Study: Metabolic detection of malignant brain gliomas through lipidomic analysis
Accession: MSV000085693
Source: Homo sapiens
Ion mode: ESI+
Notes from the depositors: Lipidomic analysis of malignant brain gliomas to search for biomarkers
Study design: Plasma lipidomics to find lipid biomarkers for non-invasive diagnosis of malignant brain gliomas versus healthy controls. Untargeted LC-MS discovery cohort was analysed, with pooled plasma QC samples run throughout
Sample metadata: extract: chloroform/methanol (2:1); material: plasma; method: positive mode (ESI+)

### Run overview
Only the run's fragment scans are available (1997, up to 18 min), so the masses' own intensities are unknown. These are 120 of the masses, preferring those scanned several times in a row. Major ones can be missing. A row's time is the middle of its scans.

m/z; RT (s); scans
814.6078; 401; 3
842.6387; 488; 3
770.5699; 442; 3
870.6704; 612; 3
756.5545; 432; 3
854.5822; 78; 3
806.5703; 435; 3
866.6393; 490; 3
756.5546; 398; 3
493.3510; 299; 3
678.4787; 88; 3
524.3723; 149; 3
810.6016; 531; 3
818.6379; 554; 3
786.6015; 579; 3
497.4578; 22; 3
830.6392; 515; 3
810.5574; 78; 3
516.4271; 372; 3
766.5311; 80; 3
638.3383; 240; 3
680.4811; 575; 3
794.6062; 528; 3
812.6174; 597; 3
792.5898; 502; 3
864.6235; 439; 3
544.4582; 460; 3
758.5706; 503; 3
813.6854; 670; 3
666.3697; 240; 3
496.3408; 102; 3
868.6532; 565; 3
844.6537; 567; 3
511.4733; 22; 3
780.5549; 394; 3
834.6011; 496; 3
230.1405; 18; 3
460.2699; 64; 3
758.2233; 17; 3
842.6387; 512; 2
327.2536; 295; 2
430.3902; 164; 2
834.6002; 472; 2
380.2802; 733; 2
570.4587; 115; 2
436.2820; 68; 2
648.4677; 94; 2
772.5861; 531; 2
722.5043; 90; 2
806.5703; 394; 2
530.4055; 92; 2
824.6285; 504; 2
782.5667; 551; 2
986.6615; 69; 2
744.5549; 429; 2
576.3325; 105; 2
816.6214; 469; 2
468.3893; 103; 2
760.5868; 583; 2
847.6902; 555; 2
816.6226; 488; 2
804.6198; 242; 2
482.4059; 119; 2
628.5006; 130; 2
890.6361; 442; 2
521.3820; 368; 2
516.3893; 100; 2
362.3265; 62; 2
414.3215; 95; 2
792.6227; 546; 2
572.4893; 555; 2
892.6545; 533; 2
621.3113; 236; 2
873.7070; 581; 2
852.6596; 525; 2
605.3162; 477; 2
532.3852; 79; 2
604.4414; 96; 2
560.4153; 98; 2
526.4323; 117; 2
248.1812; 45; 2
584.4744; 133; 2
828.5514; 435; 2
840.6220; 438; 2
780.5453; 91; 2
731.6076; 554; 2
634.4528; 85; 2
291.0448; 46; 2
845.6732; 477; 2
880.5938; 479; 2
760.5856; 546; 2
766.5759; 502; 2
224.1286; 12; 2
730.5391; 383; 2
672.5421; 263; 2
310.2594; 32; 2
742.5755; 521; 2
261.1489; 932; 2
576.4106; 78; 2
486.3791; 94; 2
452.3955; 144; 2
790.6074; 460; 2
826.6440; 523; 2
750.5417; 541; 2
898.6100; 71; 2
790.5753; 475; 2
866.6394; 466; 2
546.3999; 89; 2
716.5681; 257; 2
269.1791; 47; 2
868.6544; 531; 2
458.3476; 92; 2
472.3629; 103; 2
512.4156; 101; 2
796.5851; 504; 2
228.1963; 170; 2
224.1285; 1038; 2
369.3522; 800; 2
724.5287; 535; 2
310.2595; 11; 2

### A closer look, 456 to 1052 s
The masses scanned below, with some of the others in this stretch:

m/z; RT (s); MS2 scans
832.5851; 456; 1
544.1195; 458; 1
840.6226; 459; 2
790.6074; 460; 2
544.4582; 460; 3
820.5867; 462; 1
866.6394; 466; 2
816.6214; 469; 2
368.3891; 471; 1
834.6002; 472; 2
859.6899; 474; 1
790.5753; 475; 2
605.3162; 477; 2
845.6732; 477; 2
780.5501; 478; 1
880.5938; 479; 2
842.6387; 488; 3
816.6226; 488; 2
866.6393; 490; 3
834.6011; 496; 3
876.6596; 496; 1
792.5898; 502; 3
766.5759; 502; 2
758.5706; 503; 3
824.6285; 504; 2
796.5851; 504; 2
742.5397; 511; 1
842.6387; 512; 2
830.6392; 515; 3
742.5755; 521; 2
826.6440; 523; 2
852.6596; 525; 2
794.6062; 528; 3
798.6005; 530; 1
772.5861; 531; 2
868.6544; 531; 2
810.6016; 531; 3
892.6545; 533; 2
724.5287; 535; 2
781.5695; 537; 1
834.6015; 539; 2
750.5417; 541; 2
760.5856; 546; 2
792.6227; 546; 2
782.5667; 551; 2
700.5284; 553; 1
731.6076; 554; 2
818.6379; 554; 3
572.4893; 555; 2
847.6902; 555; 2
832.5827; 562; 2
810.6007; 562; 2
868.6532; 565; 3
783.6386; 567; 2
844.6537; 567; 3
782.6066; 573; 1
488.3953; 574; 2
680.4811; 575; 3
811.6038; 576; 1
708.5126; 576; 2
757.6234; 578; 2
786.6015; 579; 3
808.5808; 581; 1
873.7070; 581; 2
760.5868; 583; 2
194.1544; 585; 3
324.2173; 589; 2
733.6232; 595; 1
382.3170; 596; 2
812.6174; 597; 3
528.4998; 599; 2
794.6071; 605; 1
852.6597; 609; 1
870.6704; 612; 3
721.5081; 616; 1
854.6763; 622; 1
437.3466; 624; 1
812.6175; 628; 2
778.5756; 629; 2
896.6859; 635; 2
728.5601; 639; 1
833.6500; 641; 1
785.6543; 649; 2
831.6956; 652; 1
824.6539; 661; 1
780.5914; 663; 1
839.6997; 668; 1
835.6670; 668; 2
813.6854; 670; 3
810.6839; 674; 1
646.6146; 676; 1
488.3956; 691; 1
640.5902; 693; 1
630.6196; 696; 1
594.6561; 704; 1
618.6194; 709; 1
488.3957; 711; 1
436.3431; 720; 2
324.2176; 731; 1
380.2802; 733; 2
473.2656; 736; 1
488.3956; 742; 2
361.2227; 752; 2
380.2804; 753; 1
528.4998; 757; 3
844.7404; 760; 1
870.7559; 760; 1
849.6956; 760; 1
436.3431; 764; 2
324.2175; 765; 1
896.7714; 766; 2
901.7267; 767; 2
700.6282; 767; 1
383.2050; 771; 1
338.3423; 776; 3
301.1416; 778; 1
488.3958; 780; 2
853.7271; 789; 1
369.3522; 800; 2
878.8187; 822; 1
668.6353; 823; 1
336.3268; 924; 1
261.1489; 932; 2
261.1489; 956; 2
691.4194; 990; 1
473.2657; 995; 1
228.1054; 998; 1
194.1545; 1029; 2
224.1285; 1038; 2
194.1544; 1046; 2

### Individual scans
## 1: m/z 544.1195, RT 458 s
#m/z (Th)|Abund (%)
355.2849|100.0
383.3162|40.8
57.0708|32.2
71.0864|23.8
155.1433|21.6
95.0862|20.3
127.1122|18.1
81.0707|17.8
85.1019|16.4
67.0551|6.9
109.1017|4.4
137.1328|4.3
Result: Small ions: 127.1122 C8H15O+, 95.0862 C7H11+, 85.1019 C6H13+, 81.0707 C6H9+, 71.0864 C5H11+, 67.0551 C5H7+.

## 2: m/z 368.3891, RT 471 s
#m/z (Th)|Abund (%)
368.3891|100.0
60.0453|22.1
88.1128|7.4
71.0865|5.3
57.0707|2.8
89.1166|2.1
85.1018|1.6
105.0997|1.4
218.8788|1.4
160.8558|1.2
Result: Ion C24H50NO+, likely [M+H]+ of C24H49NO; structure open.
Peak assignments: 57.0707 = C4H9+; 60.0453 = C2H6NO+; 71.0865 = C5H11+; 85.1018 = C6H13+; 88.1128 = C5H14N+; 368.3891 = precursor
Structure candidates for C24H49NO [M+H]+, most likely first: N-docosylacetamide, CCCCCCCCCCCCCCCCCCCCCCNC(C)=O (0.50); not listed (0.50)

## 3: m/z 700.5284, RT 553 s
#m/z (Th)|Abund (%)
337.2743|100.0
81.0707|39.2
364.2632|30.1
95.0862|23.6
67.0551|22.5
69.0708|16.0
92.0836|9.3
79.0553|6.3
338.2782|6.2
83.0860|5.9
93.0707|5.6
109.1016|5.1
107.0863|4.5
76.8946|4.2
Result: Ion formula C39H75NO7P+; adduct and structure open.
Peak assignments: 67.0551 = C5H7+; 69.0708 = C5H9+; 79.0553 = C6H7+; 81.0707 = C6H9+; 83.0860 = C6H11+; 93.0707 = C7H9+; 95.0862 = C7H11+; 107.0863 = C8H11+; 109.1016 = C8H13+; 337.2743 = C21H37O3+; 364.2632 = C18H39NO4P+

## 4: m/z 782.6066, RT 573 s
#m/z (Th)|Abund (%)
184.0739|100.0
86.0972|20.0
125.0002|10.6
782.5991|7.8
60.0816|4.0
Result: Best ion formula, uncertain: C45H85NO7P+.
Peak assignments: 86.0972 = C5H12N+; 125.0002 = C2H6O4P+; 184.0739 = C5H15NO4P+

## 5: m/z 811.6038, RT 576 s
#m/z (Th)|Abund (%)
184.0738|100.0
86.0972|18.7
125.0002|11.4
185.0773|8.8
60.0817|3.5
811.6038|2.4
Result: Likely the lipid PC 38:4 (C46H84NO8P, [M+H]+). The selected precursor is its M+1 isotope peak.

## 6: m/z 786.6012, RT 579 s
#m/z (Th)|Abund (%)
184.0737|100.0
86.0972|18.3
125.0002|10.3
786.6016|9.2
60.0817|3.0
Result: PC 36:2, C44H84NO8P, [M+H]+; phosphatidylcholine by its class-specific fragments.
Peak assignments: 86.0972 = C5H12N+; 125.0002 = C2H6O4P+; 184.0737 = C5H15NO4P+; 786.6016 = precursor

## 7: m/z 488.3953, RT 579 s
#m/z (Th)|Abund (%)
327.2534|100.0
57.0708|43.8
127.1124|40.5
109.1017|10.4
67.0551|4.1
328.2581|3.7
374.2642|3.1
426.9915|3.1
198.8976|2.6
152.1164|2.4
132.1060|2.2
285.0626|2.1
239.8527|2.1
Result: Best ion formula, uncertain: C27H54NO6+.
Peak assignments: 57.0708 = C4H9+; 67.0551 = C5H7+; 109.1017 = C8H13+; 127.1124 = C8H15O+; 327.2534 = C19H35O4+

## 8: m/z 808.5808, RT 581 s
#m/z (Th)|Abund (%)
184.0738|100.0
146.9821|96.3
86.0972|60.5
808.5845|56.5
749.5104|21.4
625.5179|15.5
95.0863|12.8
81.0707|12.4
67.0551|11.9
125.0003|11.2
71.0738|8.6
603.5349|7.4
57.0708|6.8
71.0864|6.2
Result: Elutes with scan 6, and the two masses fit one molecule, C44H84NO8P, as [M+H]+ there and [M+Na]+ here. That would make the ion C44H84NNaO8P+.
Peak assignments: 57.0708 = C4H9+; 67.0551 = C5H7+; 71.0864 = C5H11+; 81.0707 = C6H9+; 86.0972 = C5H12N+; 95.0863 = C7H11+; 146.9821 = C2H5NaO4P+; 603.5349 = C37H72NaO4+; 749.5104 = C41H75NaO8P+; 808.5845 = precursor

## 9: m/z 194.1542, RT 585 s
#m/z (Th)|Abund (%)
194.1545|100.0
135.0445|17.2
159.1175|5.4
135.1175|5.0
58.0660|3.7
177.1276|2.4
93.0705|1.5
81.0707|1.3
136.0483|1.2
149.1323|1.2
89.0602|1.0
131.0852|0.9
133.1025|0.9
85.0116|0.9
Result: Ion C12H20NO+, likely [M+H]+ of C12H19NO; structure open.

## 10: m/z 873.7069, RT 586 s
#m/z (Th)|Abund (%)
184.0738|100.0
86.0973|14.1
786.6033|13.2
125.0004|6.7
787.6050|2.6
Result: Ion C49H98N2O8P+, likely [M+NH4]+ of C49H94NO8P; structure open.
Peak assignments: 86.0973 = C5H12N+; 125.0004 = C2H6O4P+; 184.0738 = C5H15NO4P+; 786.6033 = C44H85NO8P+

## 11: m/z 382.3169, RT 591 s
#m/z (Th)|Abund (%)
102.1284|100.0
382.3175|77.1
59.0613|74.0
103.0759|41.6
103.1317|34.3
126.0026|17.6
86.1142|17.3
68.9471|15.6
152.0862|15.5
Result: Small ions: 103.0759 C5H11O2+, 102.1284 C6H16N+.

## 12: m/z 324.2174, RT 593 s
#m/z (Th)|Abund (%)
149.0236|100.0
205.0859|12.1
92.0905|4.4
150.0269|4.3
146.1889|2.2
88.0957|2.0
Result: Tentatively 2-O-(3-methylbutyl) 1-O-pentyl benzene-1,2-dicarboxylate, CCCCCOC(=O)c1ccccc1C(=O)OCCC(C)C or a related isomer (C18H26O4, [M+NH4]+). Likely class: Benzene and substituted derivatives.
Peak assignments: 149.0236 = C8H5O3+

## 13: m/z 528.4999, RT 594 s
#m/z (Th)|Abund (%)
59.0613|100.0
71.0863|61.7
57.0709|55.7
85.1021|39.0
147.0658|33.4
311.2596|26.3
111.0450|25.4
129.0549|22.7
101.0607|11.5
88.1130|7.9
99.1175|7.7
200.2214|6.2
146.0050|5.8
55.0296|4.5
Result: Ion C32H66NO4+, likely [M+NH4]+ of C32H62O4; structure open.
Peak assignments: 57.0709 = C4H9+; 71.0863 = C5H11+; 85.1021 = C6H13+; 99.1175 = C7H15+; 101.0607 = C5H9O2+; 111.0450 = C6H7O2+; 129.0549 = C6H9O3+; 147.0658 = C6H11O4+
Structure candidates for C32H62O4 [M+NH4]+, most likely first: bis(11-methyldodecyl) hexanedioate, CC(C)CCCCCCCCCCOC(=O)CCCCC(=O)OCCCCCCCCCCC(C)C (0.16); ditridecyl hexanedioate, CCCCCCCCCCCCCOC(=O)CCCCC(=O)OCCCCCCCCCCCCC (0.12); not listed (0.72)

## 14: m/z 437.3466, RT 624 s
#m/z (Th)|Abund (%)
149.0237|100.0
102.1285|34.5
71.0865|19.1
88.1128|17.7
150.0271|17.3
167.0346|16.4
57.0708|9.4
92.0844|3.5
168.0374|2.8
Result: Ion formula C26H46NO4+; adduct and structure open. The selected precursor is its M+1 isotope peak.

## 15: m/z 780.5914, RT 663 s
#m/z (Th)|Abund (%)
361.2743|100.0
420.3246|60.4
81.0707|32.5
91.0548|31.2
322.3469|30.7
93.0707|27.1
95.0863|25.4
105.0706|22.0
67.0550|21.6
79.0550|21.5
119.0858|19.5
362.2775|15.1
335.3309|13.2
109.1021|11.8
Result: Ion C45H83NO7P+, likely [M+H]+ of C45H82NO7P; structure open.
Peak assignments: 67.0550 = C5H7+; 79.0550 = C6H7+; 81.0707 = C6H9+; 91.0548 = C7H7+; 93.0707 = C7H9+; 95.0863 = C7H11+; 105.0706 = C8H9+; 109.1021 = C8H13+; 119.0858 = C9H11+; 361.2743 = C23H37O3+; 420.3246 = C22H47NO4P+

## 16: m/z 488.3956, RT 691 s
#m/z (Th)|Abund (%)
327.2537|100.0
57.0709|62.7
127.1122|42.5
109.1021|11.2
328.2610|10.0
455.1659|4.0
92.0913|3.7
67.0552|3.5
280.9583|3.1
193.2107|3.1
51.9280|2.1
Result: Best ion formula, uncertain: C27H54NO6+.
Peak assignments: 57.0709 = C4H9+; 109.1021 = C8H13+; 127.1122 = C8H15O+; 327.2537 = C19H35O4+

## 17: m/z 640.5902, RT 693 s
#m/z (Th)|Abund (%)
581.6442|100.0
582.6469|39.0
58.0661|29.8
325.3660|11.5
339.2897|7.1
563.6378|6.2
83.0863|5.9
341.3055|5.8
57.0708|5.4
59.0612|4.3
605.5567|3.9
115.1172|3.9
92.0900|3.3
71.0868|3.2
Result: Best ion formula, uncertain: C39H78NO5+. A better scan would help confirm this. Some main peaks are unassigned, so the spectrum may be mixed.

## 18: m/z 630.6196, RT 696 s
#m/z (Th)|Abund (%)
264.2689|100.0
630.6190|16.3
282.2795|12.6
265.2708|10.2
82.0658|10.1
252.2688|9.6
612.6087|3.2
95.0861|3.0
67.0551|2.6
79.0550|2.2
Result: Level 3: Cer 18:1;O2/24:1 | C42H81NO3 | [M+H-H2O]+. Double-bond positions are not determined.
Peak assignments: 82.0658 = C5H8N+; 264.2689 = C18H34N+; 282.2795 = C18H36NO+; 630.6190 = precursor

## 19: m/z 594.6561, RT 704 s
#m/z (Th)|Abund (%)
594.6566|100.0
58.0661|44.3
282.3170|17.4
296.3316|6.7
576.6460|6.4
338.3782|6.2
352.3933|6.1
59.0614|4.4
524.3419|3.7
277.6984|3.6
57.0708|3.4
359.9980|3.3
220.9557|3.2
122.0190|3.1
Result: Ion formula C40H84NO+; adduct and structure open.
Peak assignments: 57.0708 = C4H9+; 58.0661 = C3H8N+; 282.3170 = C19H40N+; 296.3316 = C20H42N+; 576.6460 = C40H82N+; 594.6566 = precursor

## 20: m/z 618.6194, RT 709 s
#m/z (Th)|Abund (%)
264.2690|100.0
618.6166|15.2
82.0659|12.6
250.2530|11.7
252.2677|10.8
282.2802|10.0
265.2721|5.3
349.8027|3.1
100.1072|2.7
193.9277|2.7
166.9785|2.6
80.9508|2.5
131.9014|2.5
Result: Cer 18:1;O2/23:0, C41H81NO3, [M+H-H2O]+; ceramide by its class-specific fragments. Double-bond positions are not determined.
Peak assignments: 82.0659 = C5H8N+; 264.2690 = C18H34N+; 282.2802 = C18H36NO+; 618.6166 = precursor

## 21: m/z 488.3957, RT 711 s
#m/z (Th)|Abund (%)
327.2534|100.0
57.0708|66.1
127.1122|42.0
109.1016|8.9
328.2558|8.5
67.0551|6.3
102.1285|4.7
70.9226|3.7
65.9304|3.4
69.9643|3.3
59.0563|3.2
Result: Best ion formula, uncertain: C27H54NO6+.
Peak assignments: 57.0708 = C4H9+; 67.0551 = C5H7+; 109.1016 = C8H13+; 127.1122 = C8H15O+; 327.2534 = C19H35O4+

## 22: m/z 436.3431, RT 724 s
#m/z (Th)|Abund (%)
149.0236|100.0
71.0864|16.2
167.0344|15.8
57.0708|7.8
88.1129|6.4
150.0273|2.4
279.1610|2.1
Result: Ion C26H46NO4+, likely [M+NH4]+ of C26H42O4; structure open. Likely class: Benzene and substituted derivatives.
Peak assignments: 57.0708 = C4H9+; 71.0864 = C5H11+; 149.0236 = C8H5O3+; 167.0344 = C8H7O4+
Structure candidates for C26H42O4 [M+NH4]+, most likely first: Dinonyl phthalate, CCCCCCCCCOC(=O)c1ccccc1C(=O)OCCCCCCCCC (0.11); Octyl decyl phthalate, CCCCCCCCCCOC(=O)c1ccccc1C(=O)OCCCCCCCC (0.05); 1-O-heptyl 2-O-undecyl benzene-1,2-dicarboxylate, CCCCCCCCCCCOC(=O)c1ccccc1C(=O)OCCCCCCC (0.04); bis(2-ethylheptyl) benzene-1,2-dicarboxylate, CCCCCC(CC)COC(=O)c1ccccc1C(=O)OCC(CC)CCCCC (0.03); not listed (0.77)

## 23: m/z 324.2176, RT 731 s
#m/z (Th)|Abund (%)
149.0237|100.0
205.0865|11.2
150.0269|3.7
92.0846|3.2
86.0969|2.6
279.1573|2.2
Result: Tentatively 2-O-(3-methylbutyl) 1-O-pentyl benzene-1,2-dicarboxylate, CCCCCOC(=O)c1ccccc1C(=O)OCCC(C)C or a related isomer (C18H26O4, [M+NH4]+). Likely class: Benzene and substituted derivatives.
Peak assignments: 149.0237 = C8H5O3+

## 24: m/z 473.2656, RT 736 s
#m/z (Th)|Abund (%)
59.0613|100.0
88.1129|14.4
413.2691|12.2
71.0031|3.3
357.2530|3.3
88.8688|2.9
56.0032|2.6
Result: Candidate ion formulas, none certain: C26H37N2O6+, score 0.52. Top candidate: [M+H]+ of C26H36N2O6. Under C26H37N2O6+: peaks explained: 88.1129 C5H14N+, 59.0613 C2H7N2+.

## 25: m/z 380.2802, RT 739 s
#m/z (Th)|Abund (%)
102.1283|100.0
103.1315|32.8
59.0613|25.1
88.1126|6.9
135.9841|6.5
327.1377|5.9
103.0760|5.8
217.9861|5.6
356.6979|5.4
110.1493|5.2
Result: Best ion formula, uncertain: C22H38NO4+.
Peak assignments: 88.1126 = C5H14N+; 102.1283 = C6H16N+; 103.0760 = C5H11O2+

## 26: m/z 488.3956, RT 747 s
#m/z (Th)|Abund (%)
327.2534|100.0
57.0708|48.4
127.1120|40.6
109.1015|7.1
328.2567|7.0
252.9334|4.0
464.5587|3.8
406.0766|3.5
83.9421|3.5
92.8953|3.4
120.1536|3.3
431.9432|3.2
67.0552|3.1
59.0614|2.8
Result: Best ion formula, uncertain: C27H54NO6+.
Peak assignments: 57.0708 = C4H9+; 109.1015 = C8H13+; 127.1120 = C8H15O+; 327.2534 = C19H35O4+

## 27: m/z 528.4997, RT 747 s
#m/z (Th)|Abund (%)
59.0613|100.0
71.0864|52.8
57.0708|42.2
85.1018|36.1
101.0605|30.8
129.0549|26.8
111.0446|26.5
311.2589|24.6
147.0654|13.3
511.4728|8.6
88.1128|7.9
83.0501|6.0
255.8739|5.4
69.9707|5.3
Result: Ion C32H66NO4+, likely [M+NH4]+ of C32H62O4; structure open.
Peak assignments: 57.0708 = C4H9+; 71.0864 = C5H11+; 83.0501 = C5H7O+; 85.1018 = C6H13+; 101.0605 = C5H9O2+; 111.0446 = C6H7O2+; 129.0549 = C6H9O3+; 147.0654 = C6H11O4+; 511.4728 = C32H63O4+
Structure candidates for C32H62O4 [M+NH4]+, most likely first: bis(11-methyldodecyl) hexanedioate, CC(C)CCCCCCCCCCOC(=O)CCCCC(=O)OCCCCCCCCCCC(C)C (0.16); ditridecyl hexanedioate, CCCCCCCCCCCCCOC(=O)CCCCC(=O)OCCCCCCCCCCCCC (0.12); not listed (0.72)

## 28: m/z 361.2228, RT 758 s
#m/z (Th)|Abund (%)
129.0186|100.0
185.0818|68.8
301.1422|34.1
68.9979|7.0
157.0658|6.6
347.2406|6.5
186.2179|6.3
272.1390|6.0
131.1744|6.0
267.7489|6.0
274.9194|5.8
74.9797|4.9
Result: [M+H]+ of C18H32O7, probably Tributyl citrate, CCCCOC(=O)CC(O)(CC(=O)OCCCC)C(=O)OCCCC.
Peak assignments: 68.9979 = C3HO2+; 129.0186 = C5H5O4+; 157.0658 = C11H9O+; 185.0818 = C9H13O4+
Structure candidates for C18H32O7 [M+H]+, most likely first: Tributyl citrate, CCCCOC(=O)CC(O)(CC(=O)OCCCC)C(=O)OCCCC (0.85); tris(2-methylpropyl) 2-hydroxypropane-1,2,3-tricarboxylate, CC(C)COC(=O)CC(O)(CC(=O)OCC(C)C)C(=O)OCC(C)C (0.04); not listed (0.11)

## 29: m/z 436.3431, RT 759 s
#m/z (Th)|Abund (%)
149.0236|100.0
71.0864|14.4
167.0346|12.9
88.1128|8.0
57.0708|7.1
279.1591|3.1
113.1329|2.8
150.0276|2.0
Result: Ion C26H46NO4+, likely [M+NH4]+ of C26H42O4; structure open.
Peak assignments: 57.0708 = C4H9+; 71.0864 = C5H11+; 149.0236 = C8H5O3+; 167.0346 = C8H7O4+
Structure candidates for C26H42O4 [M+NH4]+, most likely first: Dinonyl phthalate, CCCCCCCCCOC(=O)c1ccccc1C(=O)OCCCCCCCCC (0.11); Octyl decyl phthalate, CCCCCCCCCCOC(=O)c1ccccc1C(=O)OCCCCCCCC (0.05); 1-O-heptyl 2-O-undecyl benzene-1,2-dicarboxylate, CCCCCCCCCCCOC(=O)c1ccccc1C(=O)OCCCCCCC (0.04); bis(2-ethylheptyl) benzene-1,2-dicarboxylate, CCCCCC(CC)COC(=O)c1ccccc1C(=O)OCC(CC)CCCCC (0.03); not listed (0.77)

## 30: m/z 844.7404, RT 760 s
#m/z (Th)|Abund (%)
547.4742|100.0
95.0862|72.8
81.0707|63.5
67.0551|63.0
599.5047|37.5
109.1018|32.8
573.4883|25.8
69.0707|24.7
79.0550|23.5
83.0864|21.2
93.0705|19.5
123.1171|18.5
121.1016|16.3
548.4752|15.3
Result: Lipid: TG 50:4 (C53H94O6, [M+NH4]+). Only the total of carbons and double bonds is known.
Peak assignments: 67.0551 = C5H7+; 69.0707 = C5H9+; 79.0550 = C6H7+; 81.0707 = C6H9+; 83.0864 = C6H11+; 93.0705 = C7H9+; 95.0862 = C7H11+; 109.1018 = C8H13+; 121.1016 = C9H13+; 123.1171 = C9H15+; 547.4742 = C35H63O4+; 573.4883 = C37H65O4+; 599.5047 = C39H67O4+

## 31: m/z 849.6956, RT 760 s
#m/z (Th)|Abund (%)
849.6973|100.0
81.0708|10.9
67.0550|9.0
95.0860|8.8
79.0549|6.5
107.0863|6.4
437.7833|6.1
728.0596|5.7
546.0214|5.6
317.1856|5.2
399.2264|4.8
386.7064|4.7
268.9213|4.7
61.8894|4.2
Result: Appears at about the same time as scan 30, and the two masses fit one molecule, C53H94O6, as [M+NH4]+ there and [M+Na]+ here. The ion is then C53H94NaO6+.
Peak assignments: 67.0550 = C5H7+; 79.0549 = C6H7+; 81.0708 = C6H9+; 95.0860 = C7H11+; 107.0863 = C8H11+; 849.6973 = precursor

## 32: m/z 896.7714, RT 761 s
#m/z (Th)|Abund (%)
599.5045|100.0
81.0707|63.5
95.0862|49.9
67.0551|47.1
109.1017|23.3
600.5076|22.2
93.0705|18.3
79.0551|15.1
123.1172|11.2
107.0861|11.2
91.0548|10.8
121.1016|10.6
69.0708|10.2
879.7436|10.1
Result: triacylglycerol; TG 54:6; C57H98O6; [M+NH4]+. Sum composition; the individual chains are not resolved.
Peak assignments: 67.0551 = C5H7+; 69.0708 = C5H9+; 79.0551 = C6H7+; 81.0707 = C6H9+; 91.0548 = C7H7+; 93.0705 = C7H9+; 95.0862 = C7H11+; 107.0861 = C8H11+; 109.1017 = C8H13+; 121.1016 = C9H13+; 123.1172 = C9H15+; 599.5045 = C39H67O4+

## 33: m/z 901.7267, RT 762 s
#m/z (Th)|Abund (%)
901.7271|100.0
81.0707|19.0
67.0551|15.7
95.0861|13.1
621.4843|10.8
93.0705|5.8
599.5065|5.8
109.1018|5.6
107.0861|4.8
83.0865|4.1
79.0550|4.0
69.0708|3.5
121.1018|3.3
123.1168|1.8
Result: Elutes with scan 32, and the two masses fit one molecule, C57H98O6, as [M+NH4]+ there and [M+Na]+ here. That would make the ion C57H98NaO6+.
Peak assignments: 67.0551 = C5H7+; 69.0708 = C5H9+; 79.0550 = C6H7+; 81.0707 = C6H9+; 83.0865 = C6H11+; 93.0705 = C7H9+; 95.0861 = C7H11+; 107.0861 = C8H11+; 109.1018 = C8H13+; 121.1018 = C9H13+; 123.1168 = C9H15+; 599.5065 = C39H67O4+; 901.7271 = precursor

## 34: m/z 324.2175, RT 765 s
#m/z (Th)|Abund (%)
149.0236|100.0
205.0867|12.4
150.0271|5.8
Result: Tentatively 2-O-(3-methylbutyl) 1-O-pentyl benzene-1,2-dicarboxylate, CCCCCOC(=O)c1ccccc1C(=O)OCCC(C)C or a related isomer (C18H26O4, [M+NH4]+).
Peak assignments: 149.0236 = C8H5O3+

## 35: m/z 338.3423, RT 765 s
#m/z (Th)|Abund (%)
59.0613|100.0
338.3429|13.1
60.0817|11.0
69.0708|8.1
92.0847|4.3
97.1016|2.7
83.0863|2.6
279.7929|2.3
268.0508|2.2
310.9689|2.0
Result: Best ion formula, uncertain: C22H44NO+. Possibly formed in the source. Some main peaks are unassigned, so the spectrum may be mixed.

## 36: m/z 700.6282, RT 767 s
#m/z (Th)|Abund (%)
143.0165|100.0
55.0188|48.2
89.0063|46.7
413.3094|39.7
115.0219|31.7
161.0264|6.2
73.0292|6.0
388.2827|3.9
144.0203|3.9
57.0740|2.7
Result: Best ion formula, uncertain: C42H86NO4S+.
Peak assignments: 55.0188 = C3H3O+; 73.0292 = C3H5O2+; 89.0063 = C3H5OS+; 115.0219 = C5H7OS+; 143.0165 = C6H7O2S+
Structure candidates for C42H82O4S [M+NH4]+, most likely first: CC(C)CCCCCCCCCCCCCCCOC(=O)CCSCCC(=O)OCCCCCCCCCCCCCCCC(C)C (0.20); octadecyl 3-(3-octadecoxy-3-oxopropyl)sulfanylpropanoate, CCCCCCCCCCCCCCCCCCOC(=O)CCSCCC(=O)OCCCCCCCCCCCCCCCCCC (0.11); CCCCCCCCC(CCCCCCCC)COC(=O)CCSCCC(=O)OCC(CCCCCCCC)CCCCCCCC (0.07); not listed (0.62)

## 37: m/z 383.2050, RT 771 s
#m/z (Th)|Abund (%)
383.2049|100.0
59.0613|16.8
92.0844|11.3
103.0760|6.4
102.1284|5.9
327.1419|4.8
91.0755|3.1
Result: Ion formula C18H32NaO7+; adduct and structure open. Another ion of the same compound would help confirm this.

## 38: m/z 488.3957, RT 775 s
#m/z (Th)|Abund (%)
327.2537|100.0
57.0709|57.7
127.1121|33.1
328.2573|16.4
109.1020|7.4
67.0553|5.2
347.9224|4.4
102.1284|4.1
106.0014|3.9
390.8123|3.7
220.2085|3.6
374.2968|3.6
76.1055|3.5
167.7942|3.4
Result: Best ion formula, uncertain: C27H54NO6+.
Peak assignments: 57.0709 = C4H9+; 67.0553 = C5H7+; 109.1020 = C8H13+; 127.1121 = C8H15O+; 327.2537 = C19H35O4+

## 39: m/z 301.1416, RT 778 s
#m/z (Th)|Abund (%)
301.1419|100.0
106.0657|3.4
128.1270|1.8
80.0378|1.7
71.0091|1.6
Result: Best ion formula, uncertain: C14H17N6O2+.
Peak assignments: 80.0378 = C4H4N2+•; 106.0657 = C7H8N+; 301.1419 = precursor

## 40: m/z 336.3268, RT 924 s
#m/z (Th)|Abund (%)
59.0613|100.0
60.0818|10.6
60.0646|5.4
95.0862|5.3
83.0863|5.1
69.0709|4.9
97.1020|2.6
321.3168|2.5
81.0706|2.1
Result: Best ion formula, uncertain: C22H42NO+. This spectrum alone may not be enough to confirm it. Some main peaks are unassigned, so the spectrum may be mixed.

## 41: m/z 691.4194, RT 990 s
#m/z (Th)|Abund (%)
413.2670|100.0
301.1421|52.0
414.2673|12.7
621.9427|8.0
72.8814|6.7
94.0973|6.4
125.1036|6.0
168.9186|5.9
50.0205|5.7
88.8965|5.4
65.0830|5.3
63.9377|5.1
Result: Best ion formula, uncertain: C40H60NaO8+. A better scan would help confirm this.
Peak assignments: 301.1421 = C16H22NaO4+; 413.2670 = C24H38NaO4+

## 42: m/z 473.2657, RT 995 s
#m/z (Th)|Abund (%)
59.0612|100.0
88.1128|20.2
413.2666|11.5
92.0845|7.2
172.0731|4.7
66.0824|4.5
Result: Small ions: 88.1128 C5H14N+, 59.0612 C2H7N2+. Candidate ion formulas, none certain: C26H37N2O6+, score 0.29.

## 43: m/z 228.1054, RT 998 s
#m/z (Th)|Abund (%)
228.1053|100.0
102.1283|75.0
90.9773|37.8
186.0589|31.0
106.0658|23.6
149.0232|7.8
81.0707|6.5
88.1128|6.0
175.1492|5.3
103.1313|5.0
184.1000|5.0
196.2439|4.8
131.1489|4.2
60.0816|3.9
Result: Losses from the precursor: C3H6 to 186.0589. Small ions: 106.0658 C7H8N+, 102.1283 C6H16N+, 88.1128 C5H14N+, 81.0707 C6H9+, 60.0816 C3H10N+.

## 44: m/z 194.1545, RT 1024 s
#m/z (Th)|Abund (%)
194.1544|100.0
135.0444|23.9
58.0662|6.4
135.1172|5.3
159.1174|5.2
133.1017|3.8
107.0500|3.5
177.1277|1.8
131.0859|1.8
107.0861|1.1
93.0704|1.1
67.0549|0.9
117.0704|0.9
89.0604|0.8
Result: Ion C12H20NO+, likely [M+H]+ of C12H19NO; structure open.
Peak assignments: 58.0662 = C3H8N+; 93.0704 = C7H9+; 107.0500 = C7H7O+; 107.0861 = C8H11+; 131.0859 = C10H11+; 133.1017 = C10H13+; 135.1172 = C10H15+; 159.1174 = C12H15+; 177.1277 = C12H17O+; 194.1544 = precursor

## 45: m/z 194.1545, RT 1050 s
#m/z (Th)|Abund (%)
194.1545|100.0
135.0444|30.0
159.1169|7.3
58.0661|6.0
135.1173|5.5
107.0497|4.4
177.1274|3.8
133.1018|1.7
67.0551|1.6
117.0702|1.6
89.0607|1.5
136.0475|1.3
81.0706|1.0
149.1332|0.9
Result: Ion C12H20NO+, likely [M+H]+ of C12H19NO; structure open.

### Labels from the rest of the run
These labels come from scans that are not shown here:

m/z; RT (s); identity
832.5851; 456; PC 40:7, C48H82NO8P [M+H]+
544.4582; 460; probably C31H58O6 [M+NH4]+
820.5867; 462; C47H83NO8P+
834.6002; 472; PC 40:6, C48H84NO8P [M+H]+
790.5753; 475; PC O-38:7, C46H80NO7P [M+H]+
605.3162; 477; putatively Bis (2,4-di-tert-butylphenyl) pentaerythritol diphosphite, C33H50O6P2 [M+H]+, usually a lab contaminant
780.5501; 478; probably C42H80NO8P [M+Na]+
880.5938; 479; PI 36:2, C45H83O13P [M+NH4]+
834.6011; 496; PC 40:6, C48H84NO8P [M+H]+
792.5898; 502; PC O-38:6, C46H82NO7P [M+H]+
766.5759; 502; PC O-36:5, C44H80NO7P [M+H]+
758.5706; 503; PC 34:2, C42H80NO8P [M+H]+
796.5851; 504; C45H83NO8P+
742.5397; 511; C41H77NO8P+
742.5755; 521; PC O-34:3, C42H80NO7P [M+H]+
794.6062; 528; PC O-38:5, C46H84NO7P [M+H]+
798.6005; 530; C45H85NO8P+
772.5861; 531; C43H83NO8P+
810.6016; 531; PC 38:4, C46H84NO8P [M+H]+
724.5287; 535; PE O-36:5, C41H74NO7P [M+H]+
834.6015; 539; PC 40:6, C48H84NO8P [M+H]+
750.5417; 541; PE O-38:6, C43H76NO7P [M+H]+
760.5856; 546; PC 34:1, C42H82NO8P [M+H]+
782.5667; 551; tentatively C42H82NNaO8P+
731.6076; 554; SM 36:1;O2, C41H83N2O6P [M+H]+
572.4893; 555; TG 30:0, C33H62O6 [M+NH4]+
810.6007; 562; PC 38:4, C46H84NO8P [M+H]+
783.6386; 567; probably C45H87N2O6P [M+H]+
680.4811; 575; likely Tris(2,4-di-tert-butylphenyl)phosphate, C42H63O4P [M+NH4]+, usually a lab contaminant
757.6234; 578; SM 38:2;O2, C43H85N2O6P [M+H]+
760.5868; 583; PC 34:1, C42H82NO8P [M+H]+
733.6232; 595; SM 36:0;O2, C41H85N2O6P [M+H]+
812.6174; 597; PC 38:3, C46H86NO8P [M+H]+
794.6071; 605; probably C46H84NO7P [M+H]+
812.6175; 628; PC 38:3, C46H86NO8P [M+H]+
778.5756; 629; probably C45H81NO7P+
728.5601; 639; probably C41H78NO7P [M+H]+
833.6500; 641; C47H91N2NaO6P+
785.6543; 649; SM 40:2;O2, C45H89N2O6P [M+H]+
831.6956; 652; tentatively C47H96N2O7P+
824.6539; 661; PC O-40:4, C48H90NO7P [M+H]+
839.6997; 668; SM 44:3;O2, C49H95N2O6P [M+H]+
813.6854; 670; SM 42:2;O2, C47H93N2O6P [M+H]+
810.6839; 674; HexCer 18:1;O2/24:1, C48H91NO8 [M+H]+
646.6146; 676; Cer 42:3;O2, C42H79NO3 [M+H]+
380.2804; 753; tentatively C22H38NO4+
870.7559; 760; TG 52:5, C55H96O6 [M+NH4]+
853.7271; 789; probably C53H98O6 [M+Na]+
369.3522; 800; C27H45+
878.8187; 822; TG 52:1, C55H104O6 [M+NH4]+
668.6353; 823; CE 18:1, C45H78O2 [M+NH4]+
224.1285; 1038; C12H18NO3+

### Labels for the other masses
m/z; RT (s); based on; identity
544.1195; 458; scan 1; not assigned
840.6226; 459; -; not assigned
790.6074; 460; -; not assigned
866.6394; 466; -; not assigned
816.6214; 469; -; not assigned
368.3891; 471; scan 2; probably C24H49NO [M+H]+
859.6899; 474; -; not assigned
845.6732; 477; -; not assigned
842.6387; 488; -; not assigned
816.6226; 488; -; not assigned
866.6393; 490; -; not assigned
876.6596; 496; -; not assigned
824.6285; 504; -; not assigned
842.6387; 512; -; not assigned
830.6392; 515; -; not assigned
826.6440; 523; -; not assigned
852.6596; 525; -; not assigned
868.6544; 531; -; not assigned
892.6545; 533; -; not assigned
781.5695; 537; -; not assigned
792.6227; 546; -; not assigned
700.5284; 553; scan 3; C39H75NO7P+
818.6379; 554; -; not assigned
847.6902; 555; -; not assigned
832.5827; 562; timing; probably [M+Na]+ of the molecule that gives 810.6007 (PC 38:4)
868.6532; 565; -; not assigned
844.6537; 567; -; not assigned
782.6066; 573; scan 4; tentatively C45H85NO7P+
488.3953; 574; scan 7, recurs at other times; tentatively C27H54NO6+ (perhaps background, or a peak's tail)
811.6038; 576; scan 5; perhaps an isotope peak of C46H85NO8P+
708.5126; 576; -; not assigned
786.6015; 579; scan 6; PC 36:2, C44H84NO8P [M+H]+
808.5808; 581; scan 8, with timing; probably [M+Na]+ of the molecule that gives 786.6015 (PC 36:2)
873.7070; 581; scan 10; probably C49H94NO8P [M+NH4]+
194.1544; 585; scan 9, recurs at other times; probably C12H19NO [M+H]+ (perhaps background, or a peak's tail)
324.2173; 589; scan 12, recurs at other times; tentatively 2-O-(3-methylbutyl) 1-O-pentyl benzene-1,2-dicarboxylate or an isomer, C18H26O4 [M+NH4]+, usually a lab contaminant (perhaps background, or a peak's tail)
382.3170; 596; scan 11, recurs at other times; not assigned (perhaps background, or a peak's tail)
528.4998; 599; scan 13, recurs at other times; probably C32H62O4 [M+NH4]+ (perhaps background, or a peak's tail)
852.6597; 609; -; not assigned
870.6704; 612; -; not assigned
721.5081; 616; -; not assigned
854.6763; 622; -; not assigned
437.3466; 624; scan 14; perhaps an isotope peak of C26H46NO4+
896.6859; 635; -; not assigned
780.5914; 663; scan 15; probably C45H82NO7P [M+H]+
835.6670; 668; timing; probably [M+Na]+ of the molecule that gives 813.6854 (SM 42:2;O2)
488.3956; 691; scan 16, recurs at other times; tentatively C27H54NO6+ (perhaps background, or a peak's tail)
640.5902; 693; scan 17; tentatively C39H78NO5+ (the spectrum may be mixed)
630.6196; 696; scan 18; Cer 18:1;O2/24:1, C42H81NO3 [M+H-H2O]+
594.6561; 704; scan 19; C40H84NO+
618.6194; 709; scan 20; Cer 18:1;O2/23:0, C41H81NO3 [M+H-H2O]+
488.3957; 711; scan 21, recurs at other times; tentatively C27H54NO6+ (perhaps background, or a peak's tail)
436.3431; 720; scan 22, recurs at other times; probably C26H42O4 [M+NH4]+ (perhaps background, or a peak's tail)
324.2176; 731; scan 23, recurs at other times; tentatively 2-O-(3-methylbutyl) 1-O-pentyl benzene-1,2-dicarboxylate or an isomer, C18H26O4 [M+NH4]+, usually a lab contaminant (perhaps background, or a peak's tail)
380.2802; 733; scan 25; tentatively C22H38NO4+
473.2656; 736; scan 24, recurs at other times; not assigned (perhaps background, or a peak's tail)
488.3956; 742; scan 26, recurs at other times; tentatively C27H54NO6+ (perhaps background, or a peak's tail)
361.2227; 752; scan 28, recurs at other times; likely Tributyl citrate, C18H32O7 [M+H]+, usually a lab contaminant (perhaps background, or a peak's tail)
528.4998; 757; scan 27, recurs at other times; probably C32H62O4 [M+NH4]+ (perhaps background, or a peak's tail)
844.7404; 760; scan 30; TG 50:4, C53H94O6 [M+NH4]+
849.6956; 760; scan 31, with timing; probably [M+Na]+ of the molecule that gives 844.7404 (TG 50:4)
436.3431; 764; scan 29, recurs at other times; probably C26H42O4 [M+NH4]+ (perhaps background, or a peak's tail)
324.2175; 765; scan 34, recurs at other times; tentatively 2-O-(3-methylbutyl) 1-O-pentyl benzene-1,2-dicarboxylate or an isomer, C18H26O4 [M+NH4]+, usually a lab contaminant (perhaps background, or a peak's tail)
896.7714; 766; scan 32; TG 54:6, C57H98O6 [M+NH4]+
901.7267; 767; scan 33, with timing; probably [M+Na]+ of the molecule that gives 896.7714 (TG 54:6)
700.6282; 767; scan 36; tentatively C42H86NO4S+
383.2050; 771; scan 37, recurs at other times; probably C18H32NaO7+ (perhaps background, or a peak's tail)
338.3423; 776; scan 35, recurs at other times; tentatively C22H44NO+ (the spectrum may be mixed) (perhaps background, or a peak's tail)
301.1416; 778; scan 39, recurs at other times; tentatively C14H17N6O2+ (perhaps background, or a peak's tail)
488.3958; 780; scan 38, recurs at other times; tentatively C27H54NO6+ (perhaps background, or a peak's tail)
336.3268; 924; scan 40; tentatively C22H42NO+ (the spectrum may be mixed)
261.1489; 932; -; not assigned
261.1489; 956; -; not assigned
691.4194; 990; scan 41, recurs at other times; tentatively C40H60NaO8+ (perhaps background, or a peak's tail)
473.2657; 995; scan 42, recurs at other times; not assigned (perhaps background, or a peak's tail)
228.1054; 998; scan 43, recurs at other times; not assigned (perhaps background, or a peak's tail)
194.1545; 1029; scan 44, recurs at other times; probably C12H19NO [M+H]+ (perhaps background, or a peak's tail)
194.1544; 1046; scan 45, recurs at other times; probably C12H19NO [M+H]+ (perhaps background, or a peak's tail)

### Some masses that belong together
- At 562 s, 2 masses probably come from one molecule, PC 38:4 (C46H84NO8P): 810.6007 [M+H]+ and 832.5827 [M+Na]+.
- At 579 s, 2 masses probably come from one molecule, PC 36:2 (C44H84NO8P): 786.6015 [M+H]+ and 808.5808 [M+Na]+.
- At 670 s, 2 masses probably come from one molecule, SM 42:2;O2 (C47H93N2O6P): 813.6854 [M+H]+ and 835.6670 [M+Na]+.
- At 760 s, 2 masses probably come from one molecule, TG 50:4 (C53H94O6): 844.7404 [M+NH4]+ and 849.6956 [M+Na]+.
- At 766 s, 2 masses probably come from one molecule, TG 54:6 (C57H98O6): 896.7714 [M+NH4]+ and 901.7267 [M+Na]+.